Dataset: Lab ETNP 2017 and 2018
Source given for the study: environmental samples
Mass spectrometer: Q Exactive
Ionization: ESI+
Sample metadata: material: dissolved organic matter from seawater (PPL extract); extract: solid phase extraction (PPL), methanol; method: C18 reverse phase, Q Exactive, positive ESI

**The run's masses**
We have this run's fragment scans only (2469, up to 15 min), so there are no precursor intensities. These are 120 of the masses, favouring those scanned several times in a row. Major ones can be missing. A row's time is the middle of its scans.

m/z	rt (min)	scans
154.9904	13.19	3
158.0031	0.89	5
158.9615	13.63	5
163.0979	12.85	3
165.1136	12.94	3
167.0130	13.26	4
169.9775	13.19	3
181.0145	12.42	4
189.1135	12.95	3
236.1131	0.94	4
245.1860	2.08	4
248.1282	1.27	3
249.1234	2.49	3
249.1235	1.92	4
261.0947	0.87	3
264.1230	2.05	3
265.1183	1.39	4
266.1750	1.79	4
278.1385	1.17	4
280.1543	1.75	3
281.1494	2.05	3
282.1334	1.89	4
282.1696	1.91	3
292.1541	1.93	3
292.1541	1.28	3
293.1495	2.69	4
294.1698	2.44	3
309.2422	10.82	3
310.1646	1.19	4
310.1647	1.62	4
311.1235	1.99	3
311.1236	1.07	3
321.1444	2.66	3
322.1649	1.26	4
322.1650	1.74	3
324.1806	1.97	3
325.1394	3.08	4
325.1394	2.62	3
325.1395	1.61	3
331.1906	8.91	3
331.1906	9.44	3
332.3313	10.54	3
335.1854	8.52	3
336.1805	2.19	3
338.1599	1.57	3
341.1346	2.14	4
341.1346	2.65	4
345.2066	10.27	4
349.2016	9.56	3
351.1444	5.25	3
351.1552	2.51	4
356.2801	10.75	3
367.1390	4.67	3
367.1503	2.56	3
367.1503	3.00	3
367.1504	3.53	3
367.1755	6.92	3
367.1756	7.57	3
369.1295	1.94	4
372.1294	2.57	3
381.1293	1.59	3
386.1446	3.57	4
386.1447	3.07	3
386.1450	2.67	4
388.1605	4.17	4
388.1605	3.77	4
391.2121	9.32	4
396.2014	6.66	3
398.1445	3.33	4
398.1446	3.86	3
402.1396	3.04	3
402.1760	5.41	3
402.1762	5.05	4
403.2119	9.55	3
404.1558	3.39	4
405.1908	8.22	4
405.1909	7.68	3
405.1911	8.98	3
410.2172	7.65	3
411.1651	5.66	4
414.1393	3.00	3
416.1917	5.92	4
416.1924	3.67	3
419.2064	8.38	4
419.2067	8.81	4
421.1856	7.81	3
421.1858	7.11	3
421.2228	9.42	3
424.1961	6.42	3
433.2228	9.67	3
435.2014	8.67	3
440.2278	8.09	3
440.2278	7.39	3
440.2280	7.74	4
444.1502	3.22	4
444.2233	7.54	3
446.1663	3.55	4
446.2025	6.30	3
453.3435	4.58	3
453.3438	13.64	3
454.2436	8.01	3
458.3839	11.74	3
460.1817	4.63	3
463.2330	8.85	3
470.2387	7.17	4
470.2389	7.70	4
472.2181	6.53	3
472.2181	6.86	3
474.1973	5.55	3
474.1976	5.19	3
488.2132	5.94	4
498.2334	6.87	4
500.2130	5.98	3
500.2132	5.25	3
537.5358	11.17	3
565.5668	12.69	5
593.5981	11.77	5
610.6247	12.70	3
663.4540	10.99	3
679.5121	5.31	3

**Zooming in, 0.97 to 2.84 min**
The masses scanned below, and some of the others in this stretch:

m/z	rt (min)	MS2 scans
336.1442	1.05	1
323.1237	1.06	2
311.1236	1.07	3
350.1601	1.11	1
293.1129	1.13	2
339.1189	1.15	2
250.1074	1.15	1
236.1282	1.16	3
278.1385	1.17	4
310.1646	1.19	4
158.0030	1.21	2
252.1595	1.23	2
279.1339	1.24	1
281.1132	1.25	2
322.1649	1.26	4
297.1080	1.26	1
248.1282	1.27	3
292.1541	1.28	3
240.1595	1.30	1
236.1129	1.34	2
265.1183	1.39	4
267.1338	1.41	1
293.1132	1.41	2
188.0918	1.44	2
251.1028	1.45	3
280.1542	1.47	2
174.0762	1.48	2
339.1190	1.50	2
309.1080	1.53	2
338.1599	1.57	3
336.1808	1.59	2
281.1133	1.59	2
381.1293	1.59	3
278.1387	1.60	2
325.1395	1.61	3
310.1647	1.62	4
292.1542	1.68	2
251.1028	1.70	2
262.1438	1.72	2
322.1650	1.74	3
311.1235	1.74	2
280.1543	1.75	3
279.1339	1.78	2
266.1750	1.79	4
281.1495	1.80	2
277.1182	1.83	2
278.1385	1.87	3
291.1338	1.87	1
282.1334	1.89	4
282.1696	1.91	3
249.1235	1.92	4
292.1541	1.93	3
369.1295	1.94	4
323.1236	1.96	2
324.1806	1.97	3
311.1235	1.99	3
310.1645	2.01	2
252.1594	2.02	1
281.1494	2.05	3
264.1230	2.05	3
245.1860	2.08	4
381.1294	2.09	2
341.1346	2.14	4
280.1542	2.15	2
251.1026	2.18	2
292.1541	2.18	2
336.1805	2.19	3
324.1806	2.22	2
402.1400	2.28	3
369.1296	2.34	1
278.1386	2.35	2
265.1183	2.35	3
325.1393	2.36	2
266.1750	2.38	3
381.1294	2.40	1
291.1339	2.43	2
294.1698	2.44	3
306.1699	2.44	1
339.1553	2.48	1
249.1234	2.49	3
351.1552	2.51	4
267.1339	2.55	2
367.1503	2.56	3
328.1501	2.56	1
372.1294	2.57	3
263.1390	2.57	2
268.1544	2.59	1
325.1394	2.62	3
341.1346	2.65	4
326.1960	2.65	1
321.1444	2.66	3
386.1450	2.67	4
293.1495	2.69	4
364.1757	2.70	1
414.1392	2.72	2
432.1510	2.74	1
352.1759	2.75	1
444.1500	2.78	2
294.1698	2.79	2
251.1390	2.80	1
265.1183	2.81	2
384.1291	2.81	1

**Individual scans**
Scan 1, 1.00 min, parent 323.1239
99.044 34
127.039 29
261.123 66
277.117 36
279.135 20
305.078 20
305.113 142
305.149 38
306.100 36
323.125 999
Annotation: The ion is C15H19N2O6+. This scan alone may not settle the call.
Peak formulas, by exact mass: 323.125 = precursor | 305.113 = C15H17N2O5+ loss of H2O | 279.135 = C14H19N2O4+ loss of CO2 | 277.117 = C14H17N2O4+ loss of CH2O2 | 261.123 = C14H17N2O3+ loss of CH2O3 | 127.039 = C6H7O3+ | 99.044 = C5H7O2+

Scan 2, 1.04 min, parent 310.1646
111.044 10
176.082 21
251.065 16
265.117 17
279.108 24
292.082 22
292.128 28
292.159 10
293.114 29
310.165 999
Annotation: Ion formula probably C16H24NO5+. Another ion of the same compound would help confirm this.

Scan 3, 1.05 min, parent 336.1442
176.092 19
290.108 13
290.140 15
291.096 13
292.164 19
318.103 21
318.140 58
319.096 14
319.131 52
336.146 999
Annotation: No confident formula. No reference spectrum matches.

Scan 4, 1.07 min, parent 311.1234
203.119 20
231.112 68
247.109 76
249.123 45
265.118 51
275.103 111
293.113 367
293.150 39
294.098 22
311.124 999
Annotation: C14H19N2O6+; most likely C14H18N2O6 as [M+H]+. No structure assigned.
Possible structures for C14H18N2O6 [M+H]+ (probability): O=C(O)CCCNC1=CC(=O)C(NCCCC(=O)O)=CC1=O, p=0.14 | O=C(O)CCCCNC=CC1=CC(C(=O)O)=NC(C(=O)O)C1 (in silico), p=0.06 | not listed, p=0.80
Peak formulas, by exact mass: 311.124 = precursor | 294.098 = C14H16NO6+ loss of NH3 | 293.113 = C14H17N2O5+ loss of H2O | 275.103 = C14H15N2O4+ loss of 2 H2O | 265.118 = C13H17N2O4+ loss of CH2O2 | 249.123 = C13H17N2O3+ loss of CH2O3 | 231.112 = C13H15N2O2+ loss of CH4O4 | 203.119 = C12H15N2O+

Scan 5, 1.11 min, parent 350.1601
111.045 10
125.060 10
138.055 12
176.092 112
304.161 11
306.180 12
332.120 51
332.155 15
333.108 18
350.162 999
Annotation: Ion formula probably C18H24NO6+. Another ion of the same compound would help confirm this.
Peak formulas, by exact mass: 350.162 = precursor | 176.092 = C7H14NO4+ | 138.055 = C7H8NO2+ | 125.060 = C7H9O2+ | 111.045 = C6H7O2+

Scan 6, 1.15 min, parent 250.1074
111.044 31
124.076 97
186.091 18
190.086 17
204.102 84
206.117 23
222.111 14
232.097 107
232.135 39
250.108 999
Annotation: The ion is C13H16NO4+.
Peak formulas, by exact mass: 250.108 = precursor | 232.097 = C13H14NO3+ loss of H2O | 206.117 = C12H16NO2+ loss of CO2 | 204.102 = C12H14NO2+ loss of CH2O2 | 190.086 = C11H12NO2+ loss of C2H4O2 | 186.091 = C12H12NO+ loss of CH2O2 + H2O | 124.076 = C7H10NO+ | 111.044 = C6H7O2+

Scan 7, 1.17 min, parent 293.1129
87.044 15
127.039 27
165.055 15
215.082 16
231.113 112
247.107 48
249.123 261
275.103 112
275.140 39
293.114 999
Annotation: Appears at about the same time as scan 4, and the two masses fit one molecule, C14H18N2O6, as [M+H]+ there and [M+H-H2O]+ here. That would make the ion C14H17N2O5+.
Peak formulas, by exact mass: 293.114 = precursor | 275.103 = C14H15N2O4+ loss of H2O | 249.123 = C13H17N2O3+ loss of CO2 | 247.107 = C13H15N2O3+ loss of CH2O2 | 231.113 = C13H15N2O2+ loss of CH2O3 | 215.082 = C12H11N2O2+ loss of C2H6O3 | 165.055 = C9H9O3+ | 127.039 = C6H7O3+ | 87.044 = C4H7O2+

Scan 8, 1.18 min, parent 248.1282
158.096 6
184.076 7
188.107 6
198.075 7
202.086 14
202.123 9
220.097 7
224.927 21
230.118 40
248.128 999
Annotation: The ion is C14H18NO3+.
Possible structures for C14H17NO3 [M+H]+ (probability): 4-(2,6-diethylanilino)-4-oxobut-2-enoic acid, CCc1cccc(CC)c1NC(=O)C=CC(=O)O, p=0.28 | not listed, p=0.72
Peak formulas, by exact mass: 248.128 = precursor | 230.118 = C14H16NO2+ loss of H2O | 220.097 = C12H14NO3+ loss of C2H4 | 202.123 = C13H16NO+ loss of CH2O2 | 202.086 = C12H12NO2+ loss of C2H6O | 188.107 = C12H14NO+ loss of C2H4O2 | 184.076 = C12H10NO+ | 158.096 = C11H12N+ loss of C3H6O3

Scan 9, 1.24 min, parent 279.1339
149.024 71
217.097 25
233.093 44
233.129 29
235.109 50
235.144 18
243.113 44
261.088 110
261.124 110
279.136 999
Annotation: The ion is C14H19N2O4+.
Peak formulas, by exact mass: 279.136 = precursor | 261.124 = C14H17N2O3+ loss of H2O | 243.113 = C14H15N2O2+ loss of 2 H2O | 235.144 = C13H19N2O2+ loss of CO2 | 235.109 = C12H15N2O3+ loss of C2H4O | 233.129 = C13H17N2O2+ loss of CH2O2 | 233.093 = C12H13N2O3+ loss of C2H6O | 217.097 = C12H13N2O2+ loss of C2H6O2 | 149.024 = C8H5O3+

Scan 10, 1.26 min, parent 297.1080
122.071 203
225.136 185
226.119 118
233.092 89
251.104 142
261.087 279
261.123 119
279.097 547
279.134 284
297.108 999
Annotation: The ion is C13H17N2O6+.
Peak formulas, by exact mass: 297.108 = precursor | 279.097 = C13H15N2O5+ loss of H2O | 261.087 = C13H13N2O4+ loss of 2 H2O | 251.104 = C12H15N2O4+ loss of CH2O2 | 233.092 = C12H13N2O3+ loss of CH2O2 + H2O

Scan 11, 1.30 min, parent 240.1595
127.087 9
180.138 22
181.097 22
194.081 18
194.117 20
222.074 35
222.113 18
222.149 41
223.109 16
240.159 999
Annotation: The ion is C13H22NO3+.
Peak formulas, by exact mass: 240.159 = precursor | 222.149 = C13H20NO2+ loss of H2O | 194.117 = C11H16NO2+ loss of C2H6O | 180.138 = C11H18NO+ loss of C2H4O2

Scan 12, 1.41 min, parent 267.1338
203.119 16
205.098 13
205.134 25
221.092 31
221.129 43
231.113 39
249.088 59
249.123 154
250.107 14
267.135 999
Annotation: The ion is C13H19N2O4+.
Peak formulas, by exact mass: 267.135 = precursor | 250.107 = C13H16NO4+ loss of NH3 | 249.123 = C13H17N2O3+ loss of H2O | 231.113 = C13H15N2O2+ loss of 2 H2O | 221.129 = C12H17N2O2+ loss of CH2O2 | 221.092 = C11H13N2O3+ loss of C2H6O | 205.134 = C12H17N2O+ loss of CH2O3 | 205.098 = C11H13N2O2+ loss of C2H6O2 | 203.119 = C12H15N2O+ loss of CH2O2 + H2O

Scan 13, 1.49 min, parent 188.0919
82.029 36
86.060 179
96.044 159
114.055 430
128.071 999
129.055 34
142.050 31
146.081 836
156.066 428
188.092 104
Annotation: The ion is C8H14NO4+.
Peak formulas, by exact mass: 188.092 = precursor | 156.066 = C7H10NO3+ loss of CH4O | 146.081 = C6H12NO3+ loss of C2H2O | 128.071 = C6H10NO2+ loss of C2H4O2 | 114.055 = C5H8NO2+ loss of C3H6O2 | 96.044 = C5H6NO+ loss of C3H8O3 | 86.060 = C4H8NO+

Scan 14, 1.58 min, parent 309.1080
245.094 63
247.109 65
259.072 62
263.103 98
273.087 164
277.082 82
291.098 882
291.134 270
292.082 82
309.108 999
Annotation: The ion is C14H17N2O6+.
Peak formulas, by exact mass: 309.108 = precursor | 292.082 = C14H14NO6+ loss of NH3 | 291.098 = C14H15N2O5+ loss of H2O | 277.082 = C13H13N2O5+ loss of CH4O | 273.087 = C14H13N2O4+ loss of 2 H2O | 263.103 = C13H15N2O4+ loss of CH2O2 | 259.072 = C13H11N2O4+ | 247.109 = C13H15N2O3+ loss of CH2O3

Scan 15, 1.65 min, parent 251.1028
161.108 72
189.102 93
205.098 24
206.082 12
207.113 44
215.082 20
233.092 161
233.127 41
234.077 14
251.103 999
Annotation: The ion is C12H15N2O4+.
Peak formulas, by exact mass: 251.103 = precursor | 234.077 = C12H12NO4+ loss of NH3 | 233.092 = C12H13N2O3+ loss of H2O | 215.082 = C12H11N2O2+ loss of 2 H2O | 207.113 = C11H15N2O2+ loss of CO2 | 206.082 = C11H12NO3+ loss of CH3NO | 205.098 = C11H13N2O2+ loss of CH2O2 | 189.102 = C11H13N2O+ loss of CH2O3 | 161.108 = C10H13N2+ loss of C2H2O4

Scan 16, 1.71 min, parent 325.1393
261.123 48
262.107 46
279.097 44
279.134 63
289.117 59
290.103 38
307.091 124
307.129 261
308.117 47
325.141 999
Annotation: The ion is C15H21N2O6+.
Peak formulas, by exact mass: 325.141 = precursor | 307.129 = C15H19N2O5+ loss of H2O | 290.103 = C15H16NO5+ loss of H2O + NH3 | 289.117 = C15H17N2O4+ loss of 2 H2O | 279.134 = C14H19N2O4+ loss of CH2O2 | 279.097 = C13H15N2O5+ loss of C2H6O | 262.107 = C14H16NO4+ loss of CH5NO2 | 261.123 = C14H17N2O3+ loss of CH2O2 + H2O

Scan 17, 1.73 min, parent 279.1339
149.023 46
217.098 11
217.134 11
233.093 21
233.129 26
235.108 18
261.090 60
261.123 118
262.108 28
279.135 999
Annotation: The ion is C14H19N2O4+.
Peak formulas, by exact mass: 279.135 = precursor | 262.108 = C14H16NO4+ loss of NH3 | 261.123 = C14H17N2O3+ loss of H2O | 235.108 = C12H15N2O3+ loss of C2H4O | 233.129 = C13H17N2O2+ loss of CH2O2 | 217.134 = C13H17N2O+ loss of CH2O3 | 217.098 = C12H13N2O2+ loss of C2H6O2 | 149.023 = C8H5O3+

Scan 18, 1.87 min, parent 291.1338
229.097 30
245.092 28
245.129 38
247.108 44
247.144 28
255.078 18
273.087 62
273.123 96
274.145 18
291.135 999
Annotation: The ion is C15H19N2O4+.
Peak formulas, by exact mass: 291.135 = precursor | 273.123 = C15H17N2O3+ loss of H2O | 247.144 = C14H19N2O2+ loss of CO2 | 247.108 = C13H15N2O3+ loss of C2H4O | 245.129 = C14H17N2O2+ loss of CH2O2 | 245.092 = C13H13N2O3+ loss of C2H6O | 229.097 = C13H13N2O2+ loss of C2H6O2

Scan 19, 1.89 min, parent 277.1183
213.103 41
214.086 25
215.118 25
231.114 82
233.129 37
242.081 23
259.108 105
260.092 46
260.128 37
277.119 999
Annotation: The ion is C14H17N2O4+.
Peak formulas, by exact mass: 277.119 = precursor | 260.092 = C14H14NO4+ loss of NH3 | 259.108 = C14H15N2O3+ loss of H2O | 242.081 = C14H12NO3+ loss of H2O + NH3 | 233.129 = C13H17N2O2+ loss of CO2 | 231.114 = C13H15N2O2+ loss of CH2O2 | 215.118 = C13H15N2O+ loss of CH2O3 | 214.086 = C13H12NO2+ loss of CH5NO2 | 213.103 = C13H13N2O+ loss of CH2O2 + H2O

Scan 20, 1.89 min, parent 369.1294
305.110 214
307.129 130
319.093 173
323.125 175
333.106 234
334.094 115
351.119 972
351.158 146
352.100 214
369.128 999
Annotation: The ion is C16H21N2O8+.
Peak formulas, by exact mass: 369.128 = precursor | 351.119 = C16H19N2O7+ loss of H2O | 334.094 = C16H16NO7+ loss of H2O + NH3 | 323.125 = C15H19N2O6+ loss of CH2O2 | 319.093 = C15H15N2O6+ | 307.129 = C15H19N2O5+ loss of CH2O3 | 305.110 = C12H19NO8+•

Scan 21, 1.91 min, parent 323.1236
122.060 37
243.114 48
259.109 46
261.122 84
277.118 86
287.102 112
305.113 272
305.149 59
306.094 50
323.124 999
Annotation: The ion is C15H19N2O6+.
Peak formulas, by exact mass: 323.124 = precursor | 305.113 = C15H17N2O5+ loss of H2O | 287.102 = C15H15N2O4+ loss of 2 H2O | 277.118 = C14H17N2O4+ loss of CH2O2 | 261.122 = C14H17N2O3+ loss of CH2O3 | 259.109 = C14H15N2O3+ loss of CH2O2 + H2O | 243.114 = C14H15N2O2+ loss of CH4O4 | 122.060 = C7H8NO+

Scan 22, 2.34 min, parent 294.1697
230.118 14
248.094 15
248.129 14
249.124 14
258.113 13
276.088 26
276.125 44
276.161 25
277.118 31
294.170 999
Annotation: Ion formula probably C16H24NO4+.

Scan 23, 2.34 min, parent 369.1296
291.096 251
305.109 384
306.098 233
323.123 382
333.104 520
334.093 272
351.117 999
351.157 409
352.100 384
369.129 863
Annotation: The ion is C16H21N2O8+. This scan alone may not settle the call.
Peak formulas, by exact mass: 369.129 = precursor | 351.117 = C16H19N2O7+ loss of H2O | 334.093 = C16H16NO7+ loss of H2O + NH3 | 323.123 = C15H19N2O6+ loss of CH2O2 | 306.098 = C15H16NO6+ loss of CH5NO2 | 291.096 = C14H15N2O5+ loss of C2H6O3

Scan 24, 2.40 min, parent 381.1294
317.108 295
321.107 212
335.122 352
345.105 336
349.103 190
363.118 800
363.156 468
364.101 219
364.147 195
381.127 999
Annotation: Ion formula probably C17H21N2O8+. This scan alone may not settle the call.
Peak formulas, by exact mass: 381.127 = precursor | 363.118 = C17H19N2O7+ loss of H2O | 349.103 = C16H17N2O7+ loss of CH4O | 335.122 = C16H19N2O6+ loss of CH2O2 | 321.107 = C15H17N2O6+ loss of C2H4O2

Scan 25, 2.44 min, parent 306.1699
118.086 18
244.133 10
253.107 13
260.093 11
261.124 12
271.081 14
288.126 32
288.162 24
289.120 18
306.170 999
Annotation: The ion is C17H24NO4+. This scan alone may not settle the call.

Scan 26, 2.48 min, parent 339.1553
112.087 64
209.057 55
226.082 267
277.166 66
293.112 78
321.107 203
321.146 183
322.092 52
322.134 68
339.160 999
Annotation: No confident formula. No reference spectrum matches.

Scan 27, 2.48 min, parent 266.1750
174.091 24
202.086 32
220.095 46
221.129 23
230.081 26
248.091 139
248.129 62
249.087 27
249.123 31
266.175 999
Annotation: The ion is C15H24NO3+.

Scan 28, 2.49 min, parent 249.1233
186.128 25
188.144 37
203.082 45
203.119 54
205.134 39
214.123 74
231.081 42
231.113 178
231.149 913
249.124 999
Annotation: The ion is C13H17N2O3+.

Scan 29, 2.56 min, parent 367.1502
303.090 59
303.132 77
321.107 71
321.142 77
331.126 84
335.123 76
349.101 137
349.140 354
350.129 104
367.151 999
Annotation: The ion is C17H23N2O7+. This scan alone may not settle the call.
Peak formulas, by exact mass: 367.151 = precursor | 349.140 = C17H21N2O6+ loss of H2O | 335.123 = C16H19N2O6+ loss of CH4O | 303.132 = C13H21NO7+•

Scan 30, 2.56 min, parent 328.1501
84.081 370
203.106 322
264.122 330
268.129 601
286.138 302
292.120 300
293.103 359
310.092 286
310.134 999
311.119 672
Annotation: Losses from the precursor: C2H2O to 286.138, C2H4O2 to 268.129. Fragments with one fitting formula: 84.081 C5H10N+. No confident formula. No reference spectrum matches.

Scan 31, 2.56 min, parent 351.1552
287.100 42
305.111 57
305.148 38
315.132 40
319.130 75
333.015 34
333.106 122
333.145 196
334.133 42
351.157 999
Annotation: Ion formula probably C17H23N2O6+.
Peak formulas, by exact mass: 351.157 = precursor | 333.145 = C17H21N2O5+ loss of H2O | 319.130 = C16H19N2O5+ loss of CH4O

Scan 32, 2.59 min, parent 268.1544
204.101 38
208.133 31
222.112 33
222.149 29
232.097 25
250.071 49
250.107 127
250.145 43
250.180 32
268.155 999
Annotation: The ion is C14H22NO4+.

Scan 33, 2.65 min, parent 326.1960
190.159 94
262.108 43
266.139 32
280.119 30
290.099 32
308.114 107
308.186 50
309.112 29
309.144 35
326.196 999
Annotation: Likely calcium adduct ion: CaC11H32N3O5+.

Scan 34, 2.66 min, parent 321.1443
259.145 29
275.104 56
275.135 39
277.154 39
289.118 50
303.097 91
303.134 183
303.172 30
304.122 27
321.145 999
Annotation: The ion is C16H21N2O5+. This scan alone may not settle the call.
Peak formulas, by exact mass: 321.145 = precursor | 303.134 = C16H19N2O4+ loss of H2O | 289.118 = C15H17N2O4+ loss of CH4O | 277.154 = C15H21N2O3+ loss of CO2 | 259.145 = C15H19N2O2+ loss of CH2O3

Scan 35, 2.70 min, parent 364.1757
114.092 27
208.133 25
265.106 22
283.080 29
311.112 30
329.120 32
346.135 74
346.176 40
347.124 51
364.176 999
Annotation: Ion formula probably C19H26NO6+. Another ion of the same compound would help confirm this.

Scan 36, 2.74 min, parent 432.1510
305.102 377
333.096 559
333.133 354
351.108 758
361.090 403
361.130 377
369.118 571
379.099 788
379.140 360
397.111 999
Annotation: C18H26NO11+; most likely C18H22O11 as [M+NH4]+. No structure assigned.
Peak formulas, by exact mass: 369.118 = C17H21O9+ loss of CH5NO2 | 351.108 = C17H19O8+ | 333.096 = C17H17O7+ | 305.102 = C16H17O6+

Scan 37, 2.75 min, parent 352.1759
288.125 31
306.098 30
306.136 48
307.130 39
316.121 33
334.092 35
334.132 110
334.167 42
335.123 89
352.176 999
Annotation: Ion formula probably C18H26NO6+. This spectrum alone may not be enough to confirm it.

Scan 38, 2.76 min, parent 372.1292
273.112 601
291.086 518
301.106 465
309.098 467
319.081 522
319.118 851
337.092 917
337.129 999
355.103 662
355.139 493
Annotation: The ion is C16H22NO9+.
Peak formulas, by exact mass: 355.103 = C16H19O9+ loss of NH3 | 337.092 = C16H17O8+ loss of H2O + NH3 | 319.081 = C16H15O7+ loss of 2 H2O + NH3 | 309.098 = C15H17O7+ loss of CH5NO2 | 291.086 = C15H15O6+

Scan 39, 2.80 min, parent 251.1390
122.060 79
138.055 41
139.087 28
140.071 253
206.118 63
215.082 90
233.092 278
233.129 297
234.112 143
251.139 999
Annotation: C13H19N2O3+; most likely C13H18N2O3 as [M+H]+. No structure assigned.
Possible structures for C13H18N2O3 [M+H]+ (probability): Cladosin C (major tautomer), CC(C)=C1NC(=O)C(C(=N)C=CCC(C)O)=C1O, p=0.14 | not listed, p=0.86
Peak formulas, by exact mass: 251.139 = precursor | 234.112 = C13H16NO3+ loss of NH3 | 233.129 = C13H17N2O2+ loss of H2O | 206.118 = C12H16NO2+ loss of CH3NO | 140.071 = C7H10NO2+ | 139.087 = C7H11N2O+ | 138.055 = C7H8NO2+ | 122.060 = C7H8NO+

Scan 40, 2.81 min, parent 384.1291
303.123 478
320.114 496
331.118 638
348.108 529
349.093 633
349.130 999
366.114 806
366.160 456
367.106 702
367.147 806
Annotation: Ion formula probably C17H22NO9+.

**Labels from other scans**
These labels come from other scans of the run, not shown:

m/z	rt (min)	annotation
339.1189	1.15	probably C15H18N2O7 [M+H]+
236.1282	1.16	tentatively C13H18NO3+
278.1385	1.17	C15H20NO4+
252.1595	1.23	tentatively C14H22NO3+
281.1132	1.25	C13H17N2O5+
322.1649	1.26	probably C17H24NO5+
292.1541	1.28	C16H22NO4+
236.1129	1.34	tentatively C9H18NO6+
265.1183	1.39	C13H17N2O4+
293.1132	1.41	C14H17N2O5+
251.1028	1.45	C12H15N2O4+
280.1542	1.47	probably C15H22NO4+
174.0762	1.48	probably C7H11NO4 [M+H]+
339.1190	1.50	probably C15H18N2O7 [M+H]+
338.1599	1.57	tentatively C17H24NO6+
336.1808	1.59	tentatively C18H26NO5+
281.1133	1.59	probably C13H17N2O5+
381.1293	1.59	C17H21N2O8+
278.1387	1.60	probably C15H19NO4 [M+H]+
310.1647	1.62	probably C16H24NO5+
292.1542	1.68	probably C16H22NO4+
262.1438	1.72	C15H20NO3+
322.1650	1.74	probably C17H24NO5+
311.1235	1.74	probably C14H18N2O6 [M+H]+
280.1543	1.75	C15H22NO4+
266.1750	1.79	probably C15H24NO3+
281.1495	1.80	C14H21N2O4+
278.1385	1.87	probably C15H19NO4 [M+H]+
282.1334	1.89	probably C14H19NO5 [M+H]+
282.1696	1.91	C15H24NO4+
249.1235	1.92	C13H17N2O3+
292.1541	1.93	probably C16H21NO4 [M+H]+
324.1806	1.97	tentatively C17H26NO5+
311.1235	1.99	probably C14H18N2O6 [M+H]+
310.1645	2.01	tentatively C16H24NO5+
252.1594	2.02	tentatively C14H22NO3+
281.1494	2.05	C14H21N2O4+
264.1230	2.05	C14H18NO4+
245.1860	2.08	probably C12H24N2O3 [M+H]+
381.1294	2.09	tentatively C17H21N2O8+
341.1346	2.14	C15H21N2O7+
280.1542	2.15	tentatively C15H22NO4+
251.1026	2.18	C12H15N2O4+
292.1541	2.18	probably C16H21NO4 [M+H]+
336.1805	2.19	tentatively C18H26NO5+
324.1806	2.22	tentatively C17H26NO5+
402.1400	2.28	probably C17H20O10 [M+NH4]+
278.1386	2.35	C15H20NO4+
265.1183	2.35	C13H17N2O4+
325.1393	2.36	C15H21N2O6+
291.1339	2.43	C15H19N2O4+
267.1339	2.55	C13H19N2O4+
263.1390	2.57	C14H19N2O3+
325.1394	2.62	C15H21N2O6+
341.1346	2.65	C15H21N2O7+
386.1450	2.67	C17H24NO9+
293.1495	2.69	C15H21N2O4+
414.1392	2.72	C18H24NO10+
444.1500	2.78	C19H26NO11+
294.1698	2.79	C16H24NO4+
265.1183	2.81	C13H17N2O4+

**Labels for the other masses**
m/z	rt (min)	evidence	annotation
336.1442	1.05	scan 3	unlabelled
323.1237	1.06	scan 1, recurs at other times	probably C15H19N2O6+ (perhaps background, or a peak's tail)
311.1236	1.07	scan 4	probably C14H18N2O6 [M+H]+
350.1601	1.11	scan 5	tentatively C18H24NO6+
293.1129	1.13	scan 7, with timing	probably [M+H-H2O]+ of the molecule that gives 311.1236 (C14H18N2O6)
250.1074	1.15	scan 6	C13H16NO4+
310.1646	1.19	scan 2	tentatively C16H24NO5+
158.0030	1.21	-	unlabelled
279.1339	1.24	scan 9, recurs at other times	C14H19N2O4+ (perhaps background, or a peak's tail)
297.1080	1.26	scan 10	C13H17N2O6+
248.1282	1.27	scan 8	C14H18NO3+
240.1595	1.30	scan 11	C13H22NO3+
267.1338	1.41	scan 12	C13H19N2O4+
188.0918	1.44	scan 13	C8H14NO4+
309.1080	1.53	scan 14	C14H17N2O6+
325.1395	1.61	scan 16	C15H21N2O6+
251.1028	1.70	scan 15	C12H15N2O4+
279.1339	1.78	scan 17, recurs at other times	C14H19N2O4+ (perhaps background, or a peak's tail)
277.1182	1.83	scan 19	C14H17N2O4+
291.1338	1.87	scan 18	C15H19N2O4+
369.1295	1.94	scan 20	C16H21N2O8+
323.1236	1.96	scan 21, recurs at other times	C15H19N2O6+ (perhaps background, or a peak's tail)
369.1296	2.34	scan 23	probably C16H21N2O8+
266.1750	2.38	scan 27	probably C15H24NO3+
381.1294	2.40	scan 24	tentatively C17H21N2O8+
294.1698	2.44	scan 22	tentatively C16H24NO4+
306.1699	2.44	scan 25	probably C17H24NO4+
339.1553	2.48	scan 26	unlabelled
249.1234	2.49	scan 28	probably C13H17N2O3+
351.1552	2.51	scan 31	tentatively C17H23N2O6+
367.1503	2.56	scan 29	probably C17H23N2O7+
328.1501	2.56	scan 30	unlabelled
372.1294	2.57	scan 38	C16H22NO9+
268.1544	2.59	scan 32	probably C14H22NO4+
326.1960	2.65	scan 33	probably a calcium adduct ion
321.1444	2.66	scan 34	probably C16H21N2O5+
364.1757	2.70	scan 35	tentatively C19H26NO6+
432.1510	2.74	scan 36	probably C18H22O11 [M+NH4]+
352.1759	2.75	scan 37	tentatively C18H26NO6+
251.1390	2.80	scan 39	probably C13H18N2O3 [M+H]+
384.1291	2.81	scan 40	tentatively C17H22NO9+

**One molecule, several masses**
- At 1.07 min, 2 masses probably come from one molecule, C14H18N2O6: 311.1236 [M+H]+ and 293.1129 [M+H-H2O]+.